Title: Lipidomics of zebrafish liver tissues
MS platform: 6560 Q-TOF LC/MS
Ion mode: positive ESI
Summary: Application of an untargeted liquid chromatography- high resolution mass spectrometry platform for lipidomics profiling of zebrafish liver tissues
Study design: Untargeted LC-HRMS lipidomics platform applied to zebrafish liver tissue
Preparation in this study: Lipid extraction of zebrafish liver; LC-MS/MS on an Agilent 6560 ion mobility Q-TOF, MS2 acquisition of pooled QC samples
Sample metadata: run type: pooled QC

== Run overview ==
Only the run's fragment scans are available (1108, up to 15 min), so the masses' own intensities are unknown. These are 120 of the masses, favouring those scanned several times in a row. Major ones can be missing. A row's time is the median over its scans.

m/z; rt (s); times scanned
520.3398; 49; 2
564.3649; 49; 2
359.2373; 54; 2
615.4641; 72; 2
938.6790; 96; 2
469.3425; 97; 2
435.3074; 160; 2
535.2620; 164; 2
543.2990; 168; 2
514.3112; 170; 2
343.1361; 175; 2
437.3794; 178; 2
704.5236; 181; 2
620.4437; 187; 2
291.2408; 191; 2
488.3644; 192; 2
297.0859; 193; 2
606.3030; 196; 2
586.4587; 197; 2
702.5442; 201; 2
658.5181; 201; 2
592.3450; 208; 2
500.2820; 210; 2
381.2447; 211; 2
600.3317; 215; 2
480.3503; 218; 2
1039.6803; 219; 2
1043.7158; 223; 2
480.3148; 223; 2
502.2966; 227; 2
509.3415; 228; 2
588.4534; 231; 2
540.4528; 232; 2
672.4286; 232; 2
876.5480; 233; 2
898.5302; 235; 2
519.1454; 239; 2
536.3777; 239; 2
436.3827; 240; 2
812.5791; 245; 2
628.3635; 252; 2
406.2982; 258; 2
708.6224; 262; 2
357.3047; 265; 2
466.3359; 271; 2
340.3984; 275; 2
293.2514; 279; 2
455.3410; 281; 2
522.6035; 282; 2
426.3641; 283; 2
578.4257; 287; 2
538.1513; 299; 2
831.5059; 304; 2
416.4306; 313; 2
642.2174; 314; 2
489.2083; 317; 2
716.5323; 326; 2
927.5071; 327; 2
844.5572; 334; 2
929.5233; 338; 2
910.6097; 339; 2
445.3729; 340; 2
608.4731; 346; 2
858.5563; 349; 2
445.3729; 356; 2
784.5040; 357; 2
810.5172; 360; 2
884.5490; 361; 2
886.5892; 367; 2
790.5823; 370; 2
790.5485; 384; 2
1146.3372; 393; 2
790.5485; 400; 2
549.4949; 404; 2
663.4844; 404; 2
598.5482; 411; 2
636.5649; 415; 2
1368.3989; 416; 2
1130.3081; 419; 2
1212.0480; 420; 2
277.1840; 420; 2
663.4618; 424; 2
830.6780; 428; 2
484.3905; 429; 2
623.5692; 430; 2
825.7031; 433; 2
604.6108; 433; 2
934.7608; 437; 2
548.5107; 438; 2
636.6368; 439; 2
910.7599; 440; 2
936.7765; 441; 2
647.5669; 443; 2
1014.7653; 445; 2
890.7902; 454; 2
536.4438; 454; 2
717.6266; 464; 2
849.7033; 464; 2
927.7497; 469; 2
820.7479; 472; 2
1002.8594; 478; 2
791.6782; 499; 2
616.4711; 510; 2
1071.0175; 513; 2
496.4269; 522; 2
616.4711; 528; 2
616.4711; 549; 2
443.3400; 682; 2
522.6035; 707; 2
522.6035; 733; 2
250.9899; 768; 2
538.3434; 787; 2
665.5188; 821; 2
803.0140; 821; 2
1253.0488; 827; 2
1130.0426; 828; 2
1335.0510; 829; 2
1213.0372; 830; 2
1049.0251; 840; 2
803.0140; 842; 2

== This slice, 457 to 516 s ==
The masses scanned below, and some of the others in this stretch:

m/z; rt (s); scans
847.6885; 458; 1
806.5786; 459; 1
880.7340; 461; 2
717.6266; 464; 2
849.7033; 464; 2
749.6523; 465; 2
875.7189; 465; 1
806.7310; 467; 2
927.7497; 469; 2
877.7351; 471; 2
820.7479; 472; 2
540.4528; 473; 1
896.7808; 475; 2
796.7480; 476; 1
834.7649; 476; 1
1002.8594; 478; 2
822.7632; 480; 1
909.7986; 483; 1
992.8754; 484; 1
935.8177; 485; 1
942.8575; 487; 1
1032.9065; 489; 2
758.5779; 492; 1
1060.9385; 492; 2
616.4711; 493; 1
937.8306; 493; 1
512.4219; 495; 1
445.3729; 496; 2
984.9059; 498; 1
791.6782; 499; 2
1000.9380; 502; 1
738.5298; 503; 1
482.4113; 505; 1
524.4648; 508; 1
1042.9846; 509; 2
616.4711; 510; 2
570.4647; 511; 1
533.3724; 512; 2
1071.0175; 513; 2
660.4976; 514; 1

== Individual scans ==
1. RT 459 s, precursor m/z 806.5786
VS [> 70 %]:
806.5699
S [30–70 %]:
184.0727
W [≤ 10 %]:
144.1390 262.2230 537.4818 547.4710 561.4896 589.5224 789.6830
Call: PC 38:6, C46H80NO8P, [M+H]+; phosphatidylcholine by its class-specific fragments.
Peak assignments: m/z 144.1390 C8H18NO+ | m/z 184.0727 C5H15NO4P+ | m/z 547.4710 C35H63O4+ | m/z 806.5699 C46H81NO8P+ precursor

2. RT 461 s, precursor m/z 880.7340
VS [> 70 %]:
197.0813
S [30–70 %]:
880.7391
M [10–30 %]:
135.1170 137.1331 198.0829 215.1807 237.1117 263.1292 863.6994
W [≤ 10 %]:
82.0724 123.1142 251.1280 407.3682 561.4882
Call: Mass differences fit NH3 to 863.6994. By mass alone: 137.1331 C10H17+, 135.1170 C10H15+.

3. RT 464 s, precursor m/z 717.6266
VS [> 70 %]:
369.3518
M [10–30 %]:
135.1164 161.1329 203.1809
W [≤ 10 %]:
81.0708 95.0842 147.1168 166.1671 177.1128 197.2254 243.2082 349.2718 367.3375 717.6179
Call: Ion formula probably C49H81O3+. A better scan would help confirm this. (p = 0.75).
Peak assignments: m/z 81.0708 C6H9+ | m/z 135.1164 C10H15+ | m/z 147.1168 C11H15+ | m/z 161.1329 C12H17+ | m/z 197.2254 C14H29+ | m/z 349.2718 C22H37O3+ | m/z 367.3375 C27H43+ | m/z 369.3518 C27H45+ | m/z 717.6179 C49H81O3+ precursor

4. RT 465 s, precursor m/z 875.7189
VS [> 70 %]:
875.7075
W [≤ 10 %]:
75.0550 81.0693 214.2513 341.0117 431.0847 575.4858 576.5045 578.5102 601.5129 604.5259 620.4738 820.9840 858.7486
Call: Ion formula probably C55H96NaO6+. Another ion of the same compound would help confirm this.

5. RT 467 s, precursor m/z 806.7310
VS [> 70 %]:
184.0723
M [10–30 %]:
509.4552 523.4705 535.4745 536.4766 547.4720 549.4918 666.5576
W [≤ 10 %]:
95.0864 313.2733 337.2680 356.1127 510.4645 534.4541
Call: By mass alone: 95.0864 C7H11+.

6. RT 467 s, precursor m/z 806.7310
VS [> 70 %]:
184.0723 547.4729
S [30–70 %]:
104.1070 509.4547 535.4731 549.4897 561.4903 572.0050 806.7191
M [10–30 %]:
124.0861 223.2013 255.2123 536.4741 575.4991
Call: Level 4: C50H96NO6+.
Peak assignments: m/z 104.1070 C5H14NO+ | m/z 509.4547 C32H61O4+ | m/z 535.4731 C34H63O4+ | m/z 547.4729 C35H63O4+ | m/z 549.4897 C35H65O4+ | m/z 561.4903 C36H65O4+ | m/z 575.4991 C37H67O4+ | m/z 806.7191 C50H96NO6+ precursor

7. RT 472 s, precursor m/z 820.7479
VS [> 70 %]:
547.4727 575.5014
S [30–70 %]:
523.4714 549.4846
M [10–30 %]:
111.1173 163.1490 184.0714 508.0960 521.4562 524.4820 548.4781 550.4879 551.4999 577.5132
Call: Level 3: TG 48:2 | C51H94O6 | [M+NH4]+. Sum composition; the individual chains are not resolved.
Peak assignments: m/z 111.1173 C8H15+ | m/z 163.1490 C12H19+ | m/z 521.4562 C33H61O4+ | m/z 523.4714 C33H63O4+ | m/z 547.4727 C35H63O4+ | m/z 549.4846 C35H65O4+ | m/z 551.4999 C35H67O4+ | m/z 575.5014 C37H67O4+

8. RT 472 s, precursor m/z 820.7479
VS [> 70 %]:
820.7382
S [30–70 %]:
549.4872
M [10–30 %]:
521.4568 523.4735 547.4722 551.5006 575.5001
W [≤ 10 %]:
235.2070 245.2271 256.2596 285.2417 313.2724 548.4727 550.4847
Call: Level 3: TG 48:2 | C51H94O6 | [M+NH4]+.
Peak assignments: m/z 245.2271 C18H29+ | m/z 285.2417 C17H33O3+ | m/z 313.2724 C19H37O3+ | m/z 521.4568 C33H61O4+ | m/z 523.4735 C33H63O4+ | m/z 547.4722 C35H63O4+ | m/z 549.4872 C35H65O4+ | m/z 550.4847 C34H64NO4+ | m/z 551.5006 C35H67O4+ | m/z 575.5001 C37H67O4+ | m/z 820.7382 C51H98NO6+ precursor

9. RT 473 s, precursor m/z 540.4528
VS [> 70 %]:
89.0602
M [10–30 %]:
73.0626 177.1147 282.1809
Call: Ion formula probably C28H62NO8+. (p = 0.81).
Peak assignments: m/z 282.1809 C16H26O4+•

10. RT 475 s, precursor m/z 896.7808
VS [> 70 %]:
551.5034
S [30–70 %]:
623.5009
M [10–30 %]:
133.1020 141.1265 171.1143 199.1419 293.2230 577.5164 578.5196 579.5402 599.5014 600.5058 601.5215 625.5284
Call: Level 3: TG 54:6 | C57H98O6 | [M+NH4]+.
Peak assignments: m/z 133.1020 C10H13+ | m/z 141.1265 C9H17O+ | m/z 551.5034 C35H67O4+ | m/z 577.5164 C37H69O4+ | m/z 579.5402 C40H69NO+• | m/z 599.5014 C39H67O4+ | m/z 601.5215 C39H69O4+ | m/z 623.5009 C41H67O4+

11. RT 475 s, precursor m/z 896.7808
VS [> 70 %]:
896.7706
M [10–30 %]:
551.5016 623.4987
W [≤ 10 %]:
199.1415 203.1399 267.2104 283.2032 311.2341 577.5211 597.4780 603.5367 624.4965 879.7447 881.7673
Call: The ion is C57H102NO6+. (p = 1.00). Class: Glycerolipids.
Peak assignments: m/z 267.2104 C20H27+ | m/z 551.5016 C35H67O4+ | m/z 597.4780 C38H63NO4+• | m/z 623.4987 C41H67O4+ | m/z 624.4965 C40H66NO4+ | m/z 879.7447 C57H99O6+ | m/z 896.7706 C57H102NO6+ precursor

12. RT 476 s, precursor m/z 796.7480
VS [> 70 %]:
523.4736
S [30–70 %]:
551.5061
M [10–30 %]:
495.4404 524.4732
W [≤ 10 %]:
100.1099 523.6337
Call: Level 3: TG 46:0 | C49H94O6 | [M+NH4]+. Sum composition; the individual chains are not resolved.
Peak assignments: m/z 495.4404 C31H59O4+ | m/z 523.4736 C33H63O4+ | m/z 551.5061 C35H67O4+

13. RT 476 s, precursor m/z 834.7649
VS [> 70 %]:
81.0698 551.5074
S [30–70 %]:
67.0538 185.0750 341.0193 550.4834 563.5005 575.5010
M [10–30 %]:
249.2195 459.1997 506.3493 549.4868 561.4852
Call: Ion formula probably C52H100NO6+. (p = 0.79). Class: Glycerolipids.
Peak assignments: m/z 67.0538 C5H7+ | m/z 81.0698 C6H9+ | m/z 249.2195 C17H29O+ | m/z 549.4868 C35H65O4+ | m/z 550.4834 C34H64NO4+ | m/z 561.4852 C36H65O4+ | m/z 563.5005 C36H67O4+ | m/z 575.5010 C37H67O4+

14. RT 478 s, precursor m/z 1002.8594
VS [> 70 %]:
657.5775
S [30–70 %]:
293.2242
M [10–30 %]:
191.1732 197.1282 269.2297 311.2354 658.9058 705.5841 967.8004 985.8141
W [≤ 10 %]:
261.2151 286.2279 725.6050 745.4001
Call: C65H112NO6+; most likely C65H108O6 as [M+NH4]+. No structure assigned. (p = 1.00). Class: Glycerolipids.
Peak assignments: m/z 293.2242 C22H29+ | m/z 311.2354 C22H31O+ | m/z 657.5775 C43H77O4+ | m/z 705.5841 C47H77O4+ | m/z 725.6050 C47H81O5+ | m/z 985.8141 C65H109O6+

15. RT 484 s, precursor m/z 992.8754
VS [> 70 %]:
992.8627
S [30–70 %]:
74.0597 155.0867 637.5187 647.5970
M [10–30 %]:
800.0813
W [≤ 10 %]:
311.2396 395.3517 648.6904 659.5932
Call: Ion formula probably C64H114NO6+. (p = 0.84). Class: Glycerolipids.
Peak assignments: m/z 395.3517 C25H47O3+ | m/z 637.5187 C42H69O4+ | m/z 647.5970 C42H79O4+ | m/z 659.5932 C43H79O4+ | m/z 992.8627 C64H114NO6+ precursor

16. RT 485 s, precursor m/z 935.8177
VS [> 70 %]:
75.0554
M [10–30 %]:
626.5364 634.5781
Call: Ion formula probably C61H107O6+. A better scan would help confirm this.

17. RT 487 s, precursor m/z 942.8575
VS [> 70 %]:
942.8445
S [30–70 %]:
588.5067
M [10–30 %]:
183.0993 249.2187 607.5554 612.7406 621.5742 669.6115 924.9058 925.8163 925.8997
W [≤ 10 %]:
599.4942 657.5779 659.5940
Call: The ion is C60H112NO6+.

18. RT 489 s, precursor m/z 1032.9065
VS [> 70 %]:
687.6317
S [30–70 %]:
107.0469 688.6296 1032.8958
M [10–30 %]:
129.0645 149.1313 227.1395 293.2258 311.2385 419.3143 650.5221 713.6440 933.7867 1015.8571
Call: The ion is C67H118NO6+. (p = 1.00). Class: Glycerolipids.
Peak assignments: m/z 149.1313 C11H17+ | m/z 293.2258 C22H29+ | m/z 311.2385 C22H31O+ | m/z 419.3143 C26H43O4+ | m/z 650.5221 C43H70O4+• | m/z 713.6440 C47H85O4+ | m/z 933.7867 C61H105O6+ | m/z 1032.8958 C67H118NO6+ precursor

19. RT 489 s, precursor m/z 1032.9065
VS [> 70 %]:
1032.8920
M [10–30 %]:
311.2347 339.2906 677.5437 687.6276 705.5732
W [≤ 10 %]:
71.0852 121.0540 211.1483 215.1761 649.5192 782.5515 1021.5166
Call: C67H118NO6+; most likely C67H114O6 as [M+NH4]+. No structure assigned. (p = 1.00). Class: Glycerolipids.
Peak assignments: m/z 71.0852 C5H11+ | m/z 211.1483 C16H19+ | m/z 311.2347 C22H31O+ | m/z 339.2906 C21H39O3+ | m/z 649.5192 C43H69O4+ | m/z 687.6276 C45H83O4+ | m/z 1032.8920 C67H118NO6+ precursor

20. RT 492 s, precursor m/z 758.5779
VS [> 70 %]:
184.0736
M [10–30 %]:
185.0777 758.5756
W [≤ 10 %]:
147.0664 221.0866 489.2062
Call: [M+H]+ of PC 34:2, C42H80NO8P (rule-based lipid annotation). Only the total of carbons and double bonds is known.
Peak assignments: m/z 184.0736 C5H15NO4P+ | m/z 758.5756 C42H81NO8P+ precursor

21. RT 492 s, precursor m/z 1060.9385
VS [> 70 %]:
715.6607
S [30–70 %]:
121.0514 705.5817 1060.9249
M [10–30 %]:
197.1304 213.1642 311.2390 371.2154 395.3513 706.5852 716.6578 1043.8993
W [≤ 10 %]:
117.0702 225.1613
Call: The ion is C69H122NO6+. (p = 0.93). Class: Glycerolipids.
Peak assignments: m/z 117.0702 C9H9+ | m/z 213.1642 C16H21+ | m/z 395.3513 C25H47O3+ | m/z 705.5817 C47H77O4+ | m/z 715.6607 C47H87O4+ | m/z 716.6578 C46H86NO4+ | m/z 1043.8993 C69H119O6+ | m/z 1060.9249 C69H122NO6+ precursor

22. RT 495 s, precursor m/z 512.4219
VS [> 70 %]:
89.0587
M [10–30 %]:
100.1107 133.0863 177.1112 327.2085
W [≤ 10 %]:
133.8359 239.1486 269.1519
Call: C26H58NO8+; most likely C26H54O8 as [M+NH4]+. No structure assigned. (p = 0.91). Class: Organooxygen compounds.
Peak assignments: m/z 89.0587 C4H9O2+ | m/z 133.0863 C6H13O3+ | m/z 177.1112 C8H17O4+ | m/z 239.1486 C10H23O6+

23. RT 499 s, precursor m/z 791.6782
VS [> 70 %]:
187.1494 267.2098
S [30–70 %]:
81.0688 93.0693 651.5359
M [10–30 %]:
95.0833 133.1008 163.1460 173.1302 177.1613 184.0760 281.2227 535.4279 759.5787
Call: By mass alone: 133.1008 C10H13+, 93.0693 C7H9+.

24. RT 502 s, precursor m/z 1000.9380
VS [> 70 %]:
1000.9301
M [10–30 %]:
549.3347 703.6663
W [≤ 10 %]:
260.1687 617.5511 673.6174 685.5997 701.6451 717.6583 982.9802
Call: Ion formula probably C64H122NO6+.

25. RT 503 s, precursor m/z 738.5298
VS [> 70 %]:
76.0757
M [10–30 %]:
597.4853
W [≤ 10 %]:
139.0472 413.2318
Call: Ion formula probably C50H69NNaO2+. A better scan would help confirm this. (p = 0.66).
Peak assignments: m/z 76.0757 C3H10NO+ | m/z 597.4853 C40H64NNaO+•

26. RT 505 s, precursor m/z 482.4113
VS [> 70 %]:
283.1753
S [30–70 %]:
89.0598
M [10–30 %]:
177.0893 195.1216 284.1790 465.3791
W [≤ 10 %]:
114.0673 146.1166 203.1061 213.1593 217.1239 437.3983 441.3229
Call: Mass differences fit NH3 to 465.3791. By mass alone: 89.0598 C4H9O2+. Often a marker: 89.0598 (polyethylene glycol unit); isomers are possible.

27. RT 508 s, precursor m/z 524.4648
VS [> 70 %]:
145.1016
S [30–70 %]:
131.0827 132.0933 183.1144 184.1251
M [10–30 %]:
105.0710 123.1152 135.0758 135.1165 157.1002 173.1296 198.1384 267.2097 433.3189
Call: By mass alone: 145.1016 C11H13+, 135.1165 C10H15+.

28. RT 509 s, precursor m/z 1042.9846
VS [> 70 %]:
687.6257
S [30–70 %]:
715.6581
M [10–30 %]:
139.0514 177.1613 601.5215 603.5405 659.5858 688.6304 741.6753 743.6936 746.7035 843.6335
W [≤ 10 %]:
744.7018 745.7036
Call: Ion formula probably C67H128NO6+.
Peak assignments: m/z 601.5215 C39H69O4+ | m/z 659.5858 C42H77NO4+• | m/z 687.6257 C45H83O4+ | m/z 715.6581 C47H87O4+ | m/z 741.6753 C49H89O4+ | m/z 743.6936 C49H91O4+ | m/z 744.7018 C45H94NO6+ | m/z 745.7036 C49H93O4+ | m/z 746.7035 C48H92NO4+

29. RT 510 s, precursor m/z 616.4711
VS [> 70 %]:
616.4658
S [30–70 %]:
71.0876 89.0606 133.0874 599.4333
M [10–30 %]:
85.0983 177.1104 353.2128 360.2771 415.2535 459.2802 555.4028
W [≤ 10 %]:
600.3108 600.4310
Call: Ion formula probably C30H66NO11+. A better scan would help confirm this.

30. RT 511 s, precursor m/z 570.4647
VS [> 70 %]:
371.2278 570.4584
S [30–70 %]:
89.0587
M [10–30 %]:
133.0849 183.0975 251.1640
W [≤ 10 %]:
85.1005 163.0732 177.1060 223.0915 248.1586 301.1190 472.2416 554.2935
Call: By mass alone: 89.0587 C4H9O2+, 85.1005 C6H13+. Often a marker: 89.0587 (polyethylene glycol unit); isomers are possible.

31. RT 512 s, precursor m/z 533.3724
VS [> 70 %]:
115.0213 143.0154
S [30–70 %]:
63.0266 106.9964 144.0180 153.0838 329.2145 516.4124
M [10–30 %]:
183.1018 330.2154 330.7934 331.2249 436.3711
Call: Ion formula probably C26H54NaO9+. Another ion of the same compound would help confirm this.

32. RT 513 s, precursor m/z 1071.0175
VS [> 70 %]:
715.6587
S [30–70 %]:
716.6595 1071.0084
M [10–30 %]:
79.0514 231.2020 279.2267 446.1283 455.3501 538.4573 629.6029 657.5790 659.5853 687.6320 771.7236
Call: C69H132NO6+; most likely C69H128O6 as [M+NH4]+. No structure assigned. (p = 0.99). Class: Glycerolipids.
Peak assignments: m/z 455.3501 C30H47O3+ | m/z 629.6029 C39H81O5+ | m/z 657.5790 C43H77O4+ | m/z 659.5853 C42H77NO4+• | m/z 687.6320 C45H83O4+ | m/z 715.6587 C47H87O4+ | m/z 771.7236 C51H95O4+ | m/z 1071.0084 C69H132NO6+ precursor

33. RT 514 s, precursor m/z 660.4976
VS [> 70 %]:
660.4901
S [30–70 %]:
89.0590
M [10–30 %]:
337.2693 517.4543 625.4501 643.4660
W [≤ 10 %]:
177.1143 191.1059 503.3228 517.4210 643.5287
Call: Ion formula probably C32H70NO12+. A better scan would help confirm this. (p = 0.57).
Peak assignments: m/z 89.0590 C4H9O2+ | m/z 177.1143 C11H15NO+• | m/z 191.1059 C12H15O2+ | m/z 625.4501 C32H65O11+ | m/z 643.4660 C32H67O12+ | m/z 660.4901 C32H70NO12+ precursor

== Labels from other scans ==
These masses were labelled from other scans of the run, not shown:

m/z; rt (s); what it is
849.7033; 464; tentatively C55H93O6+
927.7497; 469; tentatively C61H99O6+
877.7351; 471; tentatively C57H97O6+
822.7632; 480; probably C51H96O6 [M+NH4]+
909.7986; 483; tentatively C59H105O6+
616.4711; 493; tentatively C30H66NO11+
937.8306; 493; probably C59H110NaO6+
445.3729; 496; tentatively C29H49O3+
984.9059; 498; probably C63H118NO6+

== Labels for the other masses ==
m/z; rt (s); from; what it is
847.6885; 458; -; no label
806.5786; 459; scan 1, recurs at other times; PC 38:6, C46H80NO8P [M+H]+ (perhaps background, or a peak's tail)
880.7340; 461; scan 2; no label
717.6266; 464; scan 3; tentatively C49H81O3+
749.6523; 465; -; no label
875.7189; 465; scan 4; tentatively C55H96NaO6+
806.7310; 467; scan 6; C50H96NO6+
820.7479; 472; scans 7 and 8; TG 48:2, C51H94O6 [M+NH4]+
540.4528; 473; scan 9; tentatively C28H62NO8+
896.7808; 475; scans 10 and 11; TG 54:6, C57H98O6 [M+NH4]+
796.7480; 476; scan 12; TG 46:0, C49H94O6 [M+NH4]+
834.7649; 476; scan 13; tentatively C52H100NO6+
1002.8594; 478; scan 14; probably C65H108O6 [M+NH4]+
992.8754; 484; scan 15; tentatively C64H114NO6+
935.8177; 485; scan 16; tentatively C61H107O6+
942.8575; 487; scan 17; probably C60H112NO6+
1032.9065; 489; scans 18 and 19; probably C67H114O6 [M+NH4]+
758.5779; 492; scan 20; PC 34:2, C42H80NO8P [M+H]+
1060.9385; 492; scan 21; C69H122NO6+
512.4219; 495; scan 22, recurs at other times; probably C26H54O8 [M+NH4]+ (perhaps background, or a peak's tail)
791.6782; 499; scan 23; no label
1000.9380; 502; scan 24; tentatively C64H122NO6+
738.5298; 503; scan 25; tentatively C50H69NNaO2+
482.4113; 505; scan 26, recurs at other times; no label (perhaps background, or a peak's tail)
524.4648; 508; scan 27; no label
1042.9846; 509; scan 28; tentatively C67H128NO6+
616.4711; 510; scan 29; tentatively C30H66NO11+
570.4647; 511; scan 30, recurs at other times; no label (perhaps background, or a peak's tail)
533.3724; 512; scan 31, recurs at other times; tentatively C26H54NaO9+ (perhaps background, or a peak's tail)
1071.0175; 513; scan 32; probably C69H128O6 [M+NH4]+
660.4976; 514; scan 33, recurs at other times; tentatively C32H70NO12+ (perhaps background, or a peak's tail)